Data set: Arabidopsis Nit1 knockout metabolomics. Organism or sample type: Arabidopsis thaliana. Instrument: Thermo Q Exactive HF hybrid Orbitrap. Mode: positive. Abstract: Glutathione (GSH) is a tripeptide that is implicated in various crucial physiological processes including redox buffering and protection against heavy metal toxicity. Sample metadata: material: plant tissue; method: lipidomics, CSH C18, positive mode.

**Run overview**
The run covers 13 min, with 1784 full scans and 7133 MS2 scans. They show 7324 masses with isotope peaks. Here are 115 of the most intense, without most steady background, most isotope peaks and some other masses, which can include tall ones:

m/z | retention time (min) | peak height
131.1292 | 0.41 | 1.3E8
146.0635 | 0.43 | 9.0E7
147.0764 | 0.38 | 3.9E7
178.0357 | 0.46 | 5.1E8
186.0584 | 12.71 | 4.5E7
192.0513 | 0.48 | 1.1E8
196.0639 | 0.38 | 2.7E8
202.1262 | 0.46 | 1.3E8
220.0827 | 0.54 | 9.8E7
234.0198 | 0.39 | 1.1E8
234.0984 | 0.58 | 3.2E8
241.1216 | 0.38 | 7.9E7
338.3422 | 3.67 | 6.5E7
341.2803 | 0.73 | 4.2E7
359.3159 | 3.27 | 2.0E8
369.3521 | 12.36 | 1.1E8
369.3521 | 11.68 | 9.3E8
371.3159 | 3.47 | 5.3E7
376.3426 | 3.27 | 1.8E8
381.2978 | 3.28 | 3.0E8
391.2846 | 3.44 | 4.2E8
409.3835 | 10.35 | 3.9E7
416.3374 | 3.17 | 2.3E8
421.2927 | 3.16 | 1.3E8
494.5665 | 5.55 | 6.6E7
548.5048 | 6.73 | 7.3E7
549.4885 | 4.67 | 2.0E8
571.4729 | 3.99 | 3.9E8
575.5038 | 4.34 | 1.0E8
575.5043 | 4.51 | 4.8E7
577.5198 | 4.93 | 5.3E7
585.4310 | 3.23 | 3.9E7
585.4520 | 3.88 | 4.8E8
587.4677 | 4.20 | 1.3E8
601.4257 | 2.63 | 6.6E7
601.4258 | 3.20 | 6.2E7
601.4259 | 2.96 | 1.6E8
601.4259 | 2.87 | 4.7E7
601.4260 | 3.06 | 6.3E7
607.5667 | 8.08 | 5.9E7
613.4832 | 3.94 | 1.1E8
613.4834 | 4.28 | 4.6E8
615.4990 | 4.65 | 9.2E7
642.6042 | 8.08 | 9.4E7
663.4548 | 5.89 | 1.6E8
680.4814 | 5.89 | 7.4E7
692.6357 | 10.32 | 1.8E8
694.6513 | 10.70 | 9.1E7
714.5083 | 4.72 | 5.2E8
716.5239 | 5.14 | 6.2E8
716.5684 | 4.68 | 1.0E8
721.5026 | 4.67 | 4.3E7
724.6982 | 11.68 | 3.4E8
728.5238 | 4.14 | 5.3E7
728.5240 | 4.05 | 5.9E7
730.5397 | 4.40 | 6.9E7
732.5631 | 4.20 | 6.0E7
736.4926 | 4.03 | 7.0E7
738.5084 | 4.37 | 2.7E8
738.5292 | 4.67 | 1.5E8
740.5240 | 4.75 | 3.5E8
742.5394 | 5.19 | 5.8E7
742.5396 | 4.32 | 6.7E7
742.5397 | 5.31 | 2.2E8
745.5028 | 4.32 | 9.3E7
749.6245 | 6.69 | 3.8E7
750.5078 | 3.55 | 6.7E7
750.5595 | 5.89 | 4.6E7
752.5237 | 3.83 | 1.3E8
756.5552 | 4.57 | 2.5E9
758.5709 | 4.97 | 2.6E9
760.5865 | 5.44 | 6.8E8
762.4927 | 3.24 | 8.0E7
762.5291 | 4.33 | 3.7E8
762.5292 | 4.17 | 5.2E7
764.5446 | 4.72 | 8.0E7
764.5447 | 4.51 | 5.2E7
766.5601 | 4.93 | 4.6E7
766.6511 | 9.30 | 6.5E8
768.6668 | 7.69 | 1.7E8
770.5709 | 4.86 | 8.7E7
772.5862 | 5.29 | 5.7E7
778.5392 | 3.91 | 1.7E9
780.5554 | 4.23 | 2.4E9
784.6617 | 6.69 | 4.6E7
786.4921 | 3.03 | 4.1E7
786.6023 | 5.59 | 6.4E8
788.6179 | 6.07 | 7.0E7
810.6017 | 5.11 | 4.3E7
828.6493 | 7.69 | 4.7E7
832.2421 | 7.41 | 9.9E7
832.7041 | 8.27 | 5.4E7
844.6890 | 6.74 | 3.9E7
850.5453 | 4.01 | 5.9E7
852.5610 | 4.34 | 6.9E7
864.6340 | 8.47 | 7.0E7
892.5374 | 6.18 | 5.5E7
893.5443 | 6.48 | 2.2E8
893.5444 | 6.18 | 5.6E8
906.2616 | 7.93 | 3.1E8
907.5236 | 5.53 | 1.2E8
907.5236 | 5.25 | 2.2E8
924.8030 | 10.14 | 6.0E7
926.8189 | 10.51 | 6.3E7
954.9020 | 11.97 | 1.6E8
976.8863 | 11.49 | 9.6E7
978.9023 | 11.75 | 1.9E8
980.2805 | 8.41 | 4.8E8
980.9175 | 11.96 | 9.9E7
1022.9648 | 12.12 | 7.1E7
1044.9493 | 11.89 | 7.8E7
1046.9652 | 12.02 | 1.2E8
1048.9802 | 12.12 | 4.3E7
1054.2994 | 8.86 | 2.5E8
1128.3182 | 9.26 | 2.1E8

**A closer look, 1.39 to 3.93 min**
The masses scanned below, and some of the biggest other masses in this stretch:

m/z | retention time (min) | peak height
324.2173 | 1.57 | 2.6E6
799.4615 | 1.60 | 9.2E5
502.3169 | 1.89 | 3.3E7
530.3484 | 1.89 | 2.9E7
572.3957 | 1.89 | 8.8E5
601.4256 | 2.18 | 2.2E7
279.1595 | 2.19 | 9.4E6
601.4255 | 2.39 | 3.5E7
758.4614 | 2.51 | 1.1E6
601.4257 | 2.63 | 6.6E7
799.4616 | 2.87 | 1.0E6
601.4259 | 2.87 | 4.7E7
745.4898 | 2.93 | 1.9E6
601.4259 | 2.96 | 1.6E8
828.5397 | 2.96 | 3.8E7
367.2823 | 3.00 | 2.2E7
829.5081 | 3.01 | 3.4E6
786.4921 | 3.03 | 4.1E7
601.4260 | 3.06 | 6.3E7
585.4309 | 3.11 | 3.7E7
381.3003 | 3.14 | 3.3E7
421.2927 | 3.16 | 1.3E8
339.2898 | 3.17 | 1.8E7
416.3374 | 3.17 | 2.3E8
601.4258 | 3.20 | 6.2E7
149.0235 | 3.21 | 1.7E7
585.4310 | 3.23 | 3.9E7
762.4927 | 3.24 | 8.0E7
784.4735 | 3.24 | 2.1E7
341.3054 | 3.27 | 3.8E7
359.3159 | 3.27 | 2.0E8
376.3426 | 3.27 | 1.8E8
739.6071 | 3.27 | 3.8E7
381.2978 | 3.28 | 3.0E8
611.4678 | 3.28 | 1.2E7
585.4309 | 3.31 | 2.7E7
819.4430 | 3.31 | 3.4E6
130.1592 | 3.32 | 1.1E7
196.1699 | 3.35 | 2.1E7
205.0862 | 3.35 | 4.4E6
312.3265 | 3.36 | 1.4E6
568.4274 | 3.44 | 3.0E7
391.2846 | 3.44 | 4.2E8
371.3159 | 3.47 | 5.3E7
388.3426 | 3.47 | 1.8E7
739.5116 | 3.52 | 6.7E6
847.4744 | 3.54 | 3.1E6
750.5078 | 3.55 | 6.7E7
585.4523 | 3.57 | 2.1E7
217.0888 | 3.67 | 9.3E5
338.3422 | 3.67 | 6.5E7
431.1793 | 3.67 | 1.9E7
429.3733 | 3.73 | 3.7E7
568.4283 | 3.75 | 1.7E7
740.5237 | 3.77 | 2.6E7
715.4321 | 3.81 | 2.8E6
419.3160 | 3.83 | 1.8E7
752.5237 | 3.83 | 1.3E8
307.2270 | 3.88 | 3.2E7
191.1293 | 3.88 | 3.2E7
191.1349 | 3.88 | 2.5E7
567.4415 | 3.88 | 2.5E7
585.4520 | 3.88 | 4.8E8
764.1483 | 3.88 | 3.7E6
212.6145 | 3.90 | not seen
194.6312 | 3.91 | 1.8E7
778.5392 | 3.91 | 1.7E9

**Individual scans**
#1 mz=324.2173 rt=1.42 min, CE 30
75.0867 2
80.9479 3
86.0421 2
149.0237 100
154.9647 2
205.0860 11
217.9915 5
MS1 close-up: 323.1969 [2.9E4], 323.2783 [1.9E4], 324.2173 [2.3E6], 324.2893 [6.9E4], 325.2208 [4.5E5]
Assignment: Ion C18H30NO4+, likely [M+NH4]+ of C18H26O4; structure open. Likely class: Benzene and substituted derivatives.
Fragment ions:
149.0237 = C8H5O3+
Candidates for C18H26O4 [M+NH4]+, with the chance of each:
1-O-butyl 2-O-hexyl benzene-1,2-dicarboxylate, CCCCCCOC(=O)c1ccccc1C(=O)OCCCC 12%
none of these 88%

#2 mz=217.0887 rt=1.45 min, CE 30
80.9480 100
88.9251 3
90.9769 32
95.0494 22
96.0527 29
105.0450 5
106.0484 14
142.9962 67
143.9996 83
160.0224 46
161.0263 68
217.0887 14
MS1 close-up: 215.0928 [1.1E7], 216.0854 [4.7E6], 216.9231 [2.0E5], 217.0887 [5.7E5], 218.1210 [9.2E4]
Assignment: Losses from the precursor: C4H8 to 161.0263. Fragments with one fitting formula: 95.0494 C6H7O+. Formula: undetermined. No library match.

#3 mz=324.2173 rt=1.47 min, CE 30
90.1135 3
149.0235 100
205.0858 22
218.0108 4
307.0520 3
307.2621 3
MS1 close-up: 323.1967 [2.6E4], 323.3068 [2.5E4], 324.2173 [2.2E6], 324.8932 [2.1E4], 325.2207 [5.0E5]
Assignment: Ion C18H30NO4+, likely [M+NH4]+ of C18H26O4; structure open.
Fragment ions:
149.0235 = C8H5O3+
Candidates for C18H26O4 [M+NH4]+, with the chance of each:
1-O-butyl 2-O-hexyl benzene-1,2-dicarboxylate, CCCCCCOC(=O)c1ccccc1C(=O)OCCCC 12%
none of these 88%

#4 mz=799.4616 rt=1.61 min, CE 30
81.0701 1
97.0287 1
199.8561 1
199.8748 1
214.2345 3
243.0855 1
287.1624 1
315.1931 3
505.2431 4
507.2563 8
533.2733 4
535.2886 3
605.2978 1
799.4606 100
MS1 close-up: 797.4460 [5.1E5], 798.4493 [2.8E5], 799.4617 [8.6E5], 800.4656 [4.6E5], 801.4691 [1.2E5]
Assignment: Tentative composition C43H68NaO12+.
Fragment ions:
81.0701 = C6H9+
97.0287 = C5H5O2+
287.1624 = C16H24NaO3+
315.1931 = C18H28NaO3+
505.2431 = C27H37O9+
507.2563 = C25H40NaO9+
533.2733 = C27H42NaO9+
535.2886 = C27H44NaO9+
605.2978 = C32H45O11+
799.4606 = C43H68NaO12+ (precursor)
Candidates for C43H68O12 [M+Na]+, with the chance of each:
CCC=CCC1C(=O)C=CC1CCCCCCCC(=O)OCC(COC1OC(CO)C(O)C(O)C1O)OC(=O)CCCCCC1C=CC(=O)C1CCCCC (in silico) 15%
none of these 85%

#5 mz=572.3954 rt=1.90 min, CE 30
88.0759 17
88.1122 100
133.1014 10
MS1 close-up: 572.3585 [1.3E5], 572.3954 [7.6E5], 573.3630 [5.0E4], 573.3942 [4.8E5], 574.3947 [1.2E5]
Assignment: Fragments with one fitting formula: 133.1014 C10H13+, 88.1122 C5H14N+, 88.0759 C4H10NO+. Formula: undetermined. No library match.

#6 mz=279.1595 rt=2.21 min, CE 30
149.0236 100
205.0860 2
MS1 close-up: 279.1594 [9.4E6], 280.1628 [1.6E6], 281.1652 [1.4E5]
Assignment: [M+H]+ of C16H22O4; a weak lead is Dibutyl phthalate, CCCCOC(=O)c1ccccc1C(=O)OCCCC or something close to it. Likely class: Benzene and substituted derivatives.
Fragment ions:
149.0236 = C8H5O3+
Candidates for C16H22O4 [M+H]+, with the chance of each:
Dibutyl phthalate, CCCCOC(=O)c1ccccc1C(=O)OCCCC 48%
Diisobutyl phthalate, CC(C)COC(=O)c1ccccc1C(=O)OCC(C)C 7%
Octyl hydrogen phthalate, CCCCCCCCOC(=O)c1ccccc1C(=O)O 5%
MEHP, CCCCC(CC)COC(=O)c1ccccc1C(=O)O 4%
none of these 36%

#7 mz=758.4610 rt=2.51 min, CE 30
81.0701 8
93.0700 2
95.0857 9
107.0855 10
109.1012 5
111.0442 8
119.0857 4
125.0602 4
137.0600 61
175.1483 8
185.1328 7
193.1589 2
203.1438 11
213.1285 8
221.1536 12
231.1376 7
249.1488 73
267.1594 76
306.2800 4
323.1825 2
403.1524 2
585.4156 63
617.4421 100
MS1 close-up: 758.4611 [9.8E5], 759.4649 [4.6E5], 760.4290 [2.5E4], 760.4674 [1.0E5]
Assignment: Tentative composition C39H69NO11P+.
Fragment ions:
81.0701 = C6H9+
95.0857 = C7H11+
107.0855 = C8H11+
109.1012 = C8H13+
111.0442 = C6H7O2+
137.0600 = C8H9O2+
175.1483 = C13H19+
185.1328 = C14H17+
203.1438 = C14H19O+
213.1285 = C15H17O+
221.1536 = C14H21O2+
231.1376 = C15H19O2+
249.1488 = C15H21O3+
267.1594 = C15H23O4+
306.2800 = C20H36NO+
585.4156 = C36H57O6+
617.4421 = C37H61O7+

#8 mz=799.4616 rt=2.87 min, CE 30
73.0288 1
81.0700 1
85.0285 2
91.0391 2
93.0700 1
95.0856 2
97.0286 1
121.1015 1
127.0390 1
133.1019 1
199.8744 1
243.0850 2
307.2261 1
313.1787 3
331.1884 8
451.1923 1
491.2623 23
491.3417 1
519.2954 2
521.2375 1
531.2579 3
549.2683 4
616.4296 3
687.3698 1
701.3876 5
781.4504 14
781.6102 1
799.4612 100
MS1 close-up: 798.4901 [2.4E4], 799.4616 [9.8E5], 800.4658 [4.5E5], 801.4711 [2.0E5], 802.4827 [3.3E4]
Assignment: Tentative composition C43H68NaO12+.
Fragment ions:
85.0285 = C4H5O2+
91.0391 = C3H7O3+
93.0700 = C7H9+
95.0856 = C7H11+
97.0286 = C5H5O2+
243.0850 = C9H16NaO6+
313.1787 = C18H26NaO3+
331.1884 = C18H28NaO4+
491.2623 = C25H40NaO8+
519.2954 = C29H43O8+
531.2579 = C27H40NaO9+
549.2683 = C27H42NaO10+
701.3876 = C37H58NaO11+
781.4504 = C43H66NaO11+
799.4612 = C43H68NaO12+ (precursor)

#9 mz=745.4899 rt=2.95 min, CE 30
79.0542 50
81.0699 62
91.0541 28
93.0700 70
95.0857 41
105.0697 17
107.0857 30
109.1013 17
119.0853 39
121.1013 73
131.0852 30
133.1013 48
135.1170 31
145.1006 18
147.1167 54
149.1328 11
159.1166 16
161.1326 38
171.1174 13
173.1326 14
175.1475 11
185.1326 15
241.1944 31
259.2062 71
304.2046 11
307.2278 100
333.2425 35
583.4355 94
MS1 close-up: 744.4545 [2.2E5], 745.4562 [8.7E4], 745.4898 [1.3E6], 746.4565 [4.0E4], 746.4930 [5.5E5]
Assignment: Losses from the precursor: C6H10O5 to 583.4355. Ranked ion formulas (unconfirmed): C43H69O10+ 0.85. If right, neutral C43H68O10, [M+H]+. If C43H69O10+: peaks explained: 583.4355 C37H59O5+, 333.2425 C21H33O3+, 307.2278 C19H31O3+, 259.2062 C18H27O+, 185.1326 C14H17+, 175.1475 C13H19+, 173.1326 C13H17+, 171.1174 C13H15+, 161.1326 C12H17+, 159.1166 C12H15+, 149.1328 C11H17+, 147.1167 C11H15+, 145.1006 C11H13+, 135.1170 C10H15+, 133.1013 C10H13+, 131.0852 C10H11+, 119.0853 C9H11+, 109.1013 C8H13+, 107.0857 C8H11+, 105.0697 C8H9+, 95.0857 C7H11+, 93.0700 C7H9+, 91.0541 C7H7+, 81.0699 C6H9+, 79.0542 C6H7+. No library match.

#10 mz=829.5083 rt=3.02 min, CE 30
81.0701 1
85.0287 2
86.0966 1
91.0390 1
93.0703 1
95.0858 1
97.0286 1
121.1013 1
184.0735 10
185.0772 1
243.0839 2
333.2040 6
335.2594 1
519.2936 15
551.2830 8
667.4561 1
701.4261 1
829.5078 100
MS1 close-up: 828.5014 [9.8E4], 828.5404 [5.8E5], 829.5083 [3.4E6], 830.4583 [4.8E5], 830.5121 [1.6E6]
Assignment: Fragments with one fitting formula: 97.0286 C5H5O2+, 95.0858 C7H11+, 93.0703 C7H9+, 91.0390 C3H7O3+, 86.0966 C5H12N+, 85.0287 C4H5O2+, 81.0701 C6H9+. Formula: undetermined. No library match.

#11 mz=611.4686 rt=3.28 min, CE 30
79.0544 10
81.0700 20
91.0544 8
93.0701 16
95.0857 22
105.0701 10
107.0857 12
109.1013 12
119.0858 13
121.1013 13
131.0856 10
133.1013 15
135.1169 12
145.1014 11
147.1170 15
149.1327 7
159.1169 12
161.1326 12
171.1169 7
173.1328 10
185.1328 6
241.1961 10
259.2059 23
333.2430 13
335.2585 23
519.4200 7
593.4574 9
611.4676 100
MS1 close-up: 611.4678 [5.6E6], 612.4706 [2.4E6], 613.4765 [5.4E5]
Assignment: Tentative composition C39H63O5+.
Fragment ions:
79.0544 = C6H7+
81.0700 = C6H9+
91.0544 = C7H7+
93.0701 = C7H9+
95.0857 = C7H11+
105.0701 = C8H9+
107.0857 = C8H11+
109.1013 = C8H13+
119.0858 = C9H11+
131.0856 = C10H11+
133.1013 = C10H13+
135.1169 = C10H15+
145.1014 = C11H13+
147.1170 = C11H15+
149.1327 = C11H17+
159.1169 = C12H15+
161.1326 = C12H17+
171.1169 = C13H15+
173.1328 = C13H17+
185.1328 = C14H17+
241.1961 = C18H25+
259.2059 = C18H27O+
333.2430 = C21H33O3+
335.2585 = C21H35O3+
519.4200 = C36H55O2+
593.4574 = C39H61O4+
611.4676 = C39H63O5+ (precursor)

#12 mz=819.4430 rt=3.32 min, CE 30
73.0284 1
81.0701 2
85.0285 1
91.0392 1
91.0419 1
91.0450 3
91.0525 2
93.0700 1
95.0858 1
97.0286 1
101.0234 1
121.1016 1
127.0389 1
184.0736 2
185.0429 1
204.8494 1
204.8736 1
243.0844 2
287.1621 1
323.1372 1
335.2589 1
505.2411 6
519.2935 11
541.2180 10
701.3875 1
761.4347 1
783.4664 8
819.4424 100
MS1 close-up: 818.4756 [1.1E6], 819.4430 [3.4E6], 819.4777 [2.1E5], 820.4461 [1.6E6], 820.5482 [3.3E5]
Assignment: Losses from the precursor: HCl to 783.4664. Fragments with one fitting formula: 127.0389 C6H7O3+, 101.0234 C4H5O3+, 97.0286 C5H5O2+, 95.0858 C7H11+, 93.0700 C7H9+, 91.0392 C3H7O3+, 85.0285 C4H5O2+, 81.0701 C6H9+, 73.0284 C3H5O2+. Formula: undetermined. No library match.

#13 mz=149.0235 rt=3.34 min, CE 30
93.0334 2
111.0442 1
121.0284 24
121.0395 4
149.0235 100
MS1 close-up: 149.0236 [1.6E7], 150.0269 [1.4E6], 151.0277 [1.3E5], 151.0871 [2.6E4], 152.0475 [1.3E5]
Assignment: The ion is C8H5O3+.
Fragment ions:
93.0334 = C6H5O+
121.0284 = C7H5O2+
149.0235 = C8H5O3+ (precursor)

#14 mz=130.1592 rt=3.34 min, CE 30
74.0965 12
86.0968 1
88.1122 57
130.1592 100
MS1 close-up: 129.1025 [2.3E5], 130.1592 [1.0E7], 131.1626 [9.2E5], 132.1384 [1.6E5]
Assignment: The ion is C8H20N+.
Fragment ions:
74.0965 = C4H12N+
88.1122 = C5H14N+
130.1592 = C8H20N+ (precursor)

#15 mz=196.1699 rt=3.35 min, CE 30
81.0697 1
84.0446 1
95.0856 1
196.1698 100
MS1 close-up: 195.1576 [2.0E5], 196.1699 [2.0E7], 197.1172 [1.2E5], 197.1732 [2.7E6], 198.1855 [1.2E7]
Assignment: The ion is C12H22NO+.
Fragment ions:
81.0697 = C6H9+
84.0446 = C4H6NO+
95.0856 = C7H11+
196.1698 = C12H22NO+ (precursor)

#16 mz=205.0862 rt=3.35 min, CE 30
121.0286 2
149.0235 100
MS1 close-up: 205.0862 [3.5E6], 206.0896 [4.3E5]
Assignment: The ion is C12H13O3+. Possibly formed in the source.
Fragment ions:
149.0235 = C8H5O3+

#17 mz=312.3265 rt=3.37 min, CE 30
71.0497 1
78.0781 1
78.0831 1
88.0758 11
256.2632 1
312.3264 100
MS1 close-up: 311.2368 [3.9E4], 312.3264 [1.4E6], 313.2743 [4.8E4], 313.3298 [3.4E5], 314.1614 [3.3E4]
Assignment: Ion C20H42NO+, likely [M+H]+ of C20H41NO; structure open.
Fragment ions:
71.0497 = C4H7O+
88.0758 = C4H10NO+
256.2632 = C16H34NO+
312.3264 = C20H42NO+ (precursor)
Candidates for C20H41NO [M+H]+, with the chance of each:
N-hexadecylbutanamide, CCCCCCCCCCCCCCCCNC(=O)CCC 21%
none of these 79%

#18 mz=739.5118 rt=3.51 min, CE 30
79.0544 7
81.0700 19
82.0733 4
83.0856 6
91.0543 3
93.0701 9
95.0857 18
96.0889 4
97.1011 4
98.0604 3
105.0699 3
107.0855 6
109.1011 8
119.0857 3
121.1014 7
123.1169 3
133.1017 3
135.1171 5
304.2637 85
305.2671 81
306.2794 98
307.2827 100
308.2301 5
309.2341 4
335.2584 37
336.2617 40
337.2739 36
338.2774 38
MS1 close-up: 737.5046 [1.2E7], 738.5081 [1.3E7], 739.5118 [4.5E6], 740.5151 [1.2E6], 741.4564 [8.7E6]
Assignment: The ion is C41H73NO8P+. Likely class: Glycerophospholipids. What was isolated is the M+1 isotope of that ion.

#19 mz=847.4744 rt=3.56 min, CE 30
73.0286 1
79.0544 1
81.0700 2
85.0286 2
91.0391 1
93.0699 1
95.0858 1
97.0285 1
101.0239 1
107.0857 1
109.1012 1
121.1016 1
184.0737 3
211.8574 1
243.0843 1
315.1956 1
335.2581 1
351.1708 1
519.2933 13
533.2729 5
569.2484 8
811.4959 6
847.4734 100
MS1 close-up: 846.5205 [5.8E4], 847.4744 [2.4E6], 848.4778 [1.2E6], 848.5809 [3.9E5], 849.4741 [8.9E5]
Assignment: Fragments with one fitting formula: 109.1012 C8H13+, 107.0857 C8H11+, 97.0285 C5H5O2+, 95.0858 C7H11+, 93.0699 C7H9+, 91.0391 C3H7O3+, 85.0286 C4H5O2+, 81.0700 C6H9+, 73.0286 C3H5O2+. Formula: undetermined. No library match.

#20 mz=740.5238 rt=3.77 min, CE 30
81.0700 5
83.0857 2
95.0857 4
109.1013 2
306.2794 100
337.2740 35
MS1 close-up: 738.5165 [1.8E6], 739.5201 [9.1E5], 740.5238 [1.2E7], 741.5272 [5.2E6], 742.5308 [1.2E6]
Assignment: Ion C41H75NO8P+, likely [M+H]+ of C41H74NO8P; structure open. Likely class: Glycerophospholipids.
Fragment ions:
81.0700 = C6H9+
95.0857 = C7H11+
306.2794 = C20H36NO+
337.2740 = C21H37O3+

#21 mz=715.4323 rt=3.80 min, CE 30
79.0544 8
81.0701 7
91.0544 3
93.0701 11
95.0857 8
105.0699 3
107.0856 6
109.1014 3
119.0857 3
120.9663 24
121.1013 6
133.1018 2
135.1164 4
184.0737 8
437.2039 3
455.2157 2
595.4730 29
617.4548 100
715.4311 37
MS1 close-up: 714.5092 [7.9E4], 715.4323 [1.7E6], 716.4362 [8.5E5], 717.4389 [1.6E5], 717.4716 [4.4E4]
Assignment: Likely the lipid PA 36:6 (C39H65O8P, [M+Na]+).
Fragment ions:
79.0544 = C6H7+
81.0701 = C6H9+
93.0701 = C7H9+
95.0857 = C7H11+
107.0856 = C8H11+
617.4548 = C39H62NaO4+
715.4311 = C39H65NaO8P+ (precursor)

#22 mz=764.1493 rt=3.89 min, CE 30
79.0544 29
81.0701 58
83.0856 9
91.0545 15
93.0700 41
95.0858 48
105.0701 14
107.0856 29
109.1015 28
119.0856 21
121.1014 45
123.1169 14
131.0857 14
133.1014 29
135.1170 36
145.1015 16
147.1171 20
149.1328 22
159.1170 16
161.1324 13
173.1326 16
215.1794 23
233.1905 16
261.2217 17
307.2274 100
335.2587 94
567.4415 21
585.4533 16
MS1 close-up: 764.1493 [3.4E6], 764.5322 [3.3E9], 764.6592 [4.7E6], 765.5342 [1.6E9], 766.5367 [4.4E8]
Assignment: Fragments with one fitting formula: 173.1326 C13H17+, 161.1324 C12H17+, 159.1170 C12H15+, 149.1328 C11H17+, 147.1171 C11H15+, 145.1015 C11H13+, 135.1170 C10H15+, 133.1014 C10H13+, 131.0857 C10H11+, 123.1169 C9H15+, 119.0856 C9H11+, 109.1015 C8H13+, 107.0856 C8H11+, 105.0701 C8H9+, 95.0858 C7H11+, 93.0700 C7H9+, 91.0545 C7H7+, 83.0856 C6H11+, 81.0701 C6H9+, 79.0544 C6H7+. Formula: undetermined. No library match. The spectrum may be mixed.

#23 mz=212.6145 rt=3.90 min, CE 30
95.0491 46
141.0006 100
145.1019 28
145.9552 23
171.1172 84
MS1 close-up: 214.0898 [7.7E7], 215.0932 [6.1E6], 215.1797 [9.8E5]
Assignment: Formula: undetermined. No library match.

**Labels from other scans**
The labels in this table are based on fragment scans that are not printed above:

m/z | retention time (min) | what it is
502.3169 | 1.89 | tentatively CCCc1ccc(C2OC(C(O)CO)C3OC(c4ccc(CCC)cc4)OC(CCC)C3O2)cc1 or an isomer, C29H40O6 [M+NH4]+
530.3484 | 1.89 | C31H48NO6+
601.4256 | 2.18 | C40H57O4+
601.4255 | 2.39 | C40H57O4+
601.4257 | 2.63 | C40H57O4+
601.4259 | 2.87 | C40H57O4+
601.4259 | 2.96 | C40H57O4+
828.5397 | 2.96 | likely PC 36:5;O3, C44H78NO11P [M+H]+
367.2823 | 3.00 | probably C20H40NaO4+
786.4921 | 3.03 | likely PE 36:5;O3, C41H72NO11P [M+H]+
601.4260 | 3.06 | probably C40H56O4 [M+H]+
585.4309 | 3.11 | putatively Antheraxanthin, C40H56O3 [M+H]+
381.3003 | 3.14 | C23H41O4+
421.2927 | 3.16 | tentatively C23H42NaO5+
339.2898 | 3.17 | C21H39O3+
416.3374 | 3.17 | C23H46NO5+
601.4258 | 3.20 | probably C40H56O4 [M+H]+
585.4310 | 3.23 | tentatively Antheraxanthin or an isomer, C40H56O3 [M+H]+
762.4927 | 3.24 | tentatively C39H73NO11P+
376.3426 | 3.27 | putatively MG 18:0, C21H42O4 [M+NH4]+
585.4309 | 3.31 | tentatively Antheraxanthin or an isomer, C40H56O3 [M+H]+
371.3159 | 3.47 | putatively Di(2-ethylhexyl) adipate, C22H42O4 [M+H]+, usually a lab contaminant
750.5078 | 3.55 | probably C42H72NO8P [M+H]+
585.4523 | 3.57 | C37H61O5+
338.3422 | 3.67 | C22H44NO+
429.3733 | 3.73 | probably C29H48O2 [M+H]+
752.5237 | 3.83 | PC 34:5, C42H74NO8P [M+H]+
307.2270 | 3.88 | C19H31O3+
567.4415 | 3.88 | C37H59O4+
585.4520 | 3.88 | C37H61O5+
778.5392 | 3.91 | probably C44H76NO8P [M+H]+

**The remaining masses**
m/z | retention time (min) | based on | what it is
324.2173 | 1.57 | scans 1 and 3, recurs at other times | probably C18H26O4 [M+NH4]+ (perhaps background, or a peak's tail)
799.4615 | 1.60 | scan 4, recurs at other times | tentatively C43H68NaO12+ (perhaps background, or a peak's tail)
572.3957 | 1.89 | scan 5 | not assigned
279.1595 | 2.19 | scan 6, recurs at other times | tentatively Dibutyl phthalate or an isomer, C16H22O4 [M+H]+, usually a lab contaminant (perhaps background, or a peak's tail)
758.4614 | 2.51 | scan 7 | tentatively C39H69NO11P+
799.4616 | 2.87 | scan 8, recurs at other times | tentatively C43H68NaO12+ (perhaps background, or a peak's tail)
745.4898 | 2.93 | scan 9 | not assigned
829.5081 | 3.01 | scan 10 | not assigned
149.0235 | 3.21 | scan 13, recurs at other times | C8H5O3+ (perhaps background, or a peak's tail)
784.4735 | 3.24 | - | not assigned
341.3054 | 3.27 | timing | probably [M+H-H2O]+ of the molecule that gives 376.3426 (putatively MG 18:0)
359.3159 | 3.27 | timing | probably [M+H]+ of the molecule that gives 376.3426 (putatively MG 18:0)
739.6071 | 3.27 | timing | probably [2M+Na]+ of the molecule that gives 376.3426 (putatively MG 18:0)
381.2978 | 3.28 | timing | probably [M+Na]+ of the molecule that gives 376.3426 (putatively MG 18:0)
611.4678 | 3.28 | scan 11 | tentatively C39H63O5+
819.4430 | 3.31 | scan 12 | not assigned
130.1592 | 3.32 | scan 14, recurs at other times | C8H20N+ (perhaps background, or a peak's tail)
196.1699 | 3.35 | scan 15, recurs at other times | C12H22NO+ (perhaps background, or a peak's tail)
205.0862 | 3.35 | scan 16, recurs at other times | C12H13O3+ (perhaps background, or a peak's tail)
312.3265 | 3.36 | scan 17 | probably C20H41NO [M+H]+
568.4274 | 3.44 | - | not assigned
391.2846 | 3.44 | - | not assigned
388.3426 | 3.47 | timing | probably [M+NH4]+ of the molecule that gives 371.3159 (putatively Di(2-ethylhexyl) adipate), usually a lab contaminant
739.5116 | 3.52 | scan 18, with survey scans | probably an isotope peak of 738.5081
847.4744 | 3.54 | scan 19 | not assigned
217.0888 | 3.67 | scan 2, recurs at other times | not assigned (perhaps background, or a peak's tail)
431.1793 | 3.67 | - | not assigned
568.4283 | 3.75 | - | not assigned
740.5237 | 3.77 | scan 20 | probably C41H74NO8P [M+H]+
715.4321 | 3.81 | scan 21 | likely PA 36:6, C39H65O8P [M+Na]+
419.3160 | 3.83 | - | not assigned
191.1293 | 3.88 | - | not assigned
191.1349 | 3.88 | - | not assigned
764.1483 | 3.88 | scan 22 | not assigned
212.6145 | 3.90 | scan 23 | not assigned
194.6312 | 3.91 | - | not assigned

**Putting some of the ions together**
- At 3.27 min, 5 masses probably come from one molecule, putatively MG 18:0 (C21H42O4): 376.3426 [M+NH4]+, 359.3159 [M+H]+, 381.2978 [M+Na]+, 341.3054 [M+H-H2O]+ and 739.6071 [2M+Na]+.
- At 3.47 min, 2 masses probably come from one molecule, putatively Di(2-ethylhexyl) adipate (C22H42O4), usually a lab contaminant: 371.3159 [M+H]+ and 388.3426 [M+NH4]+.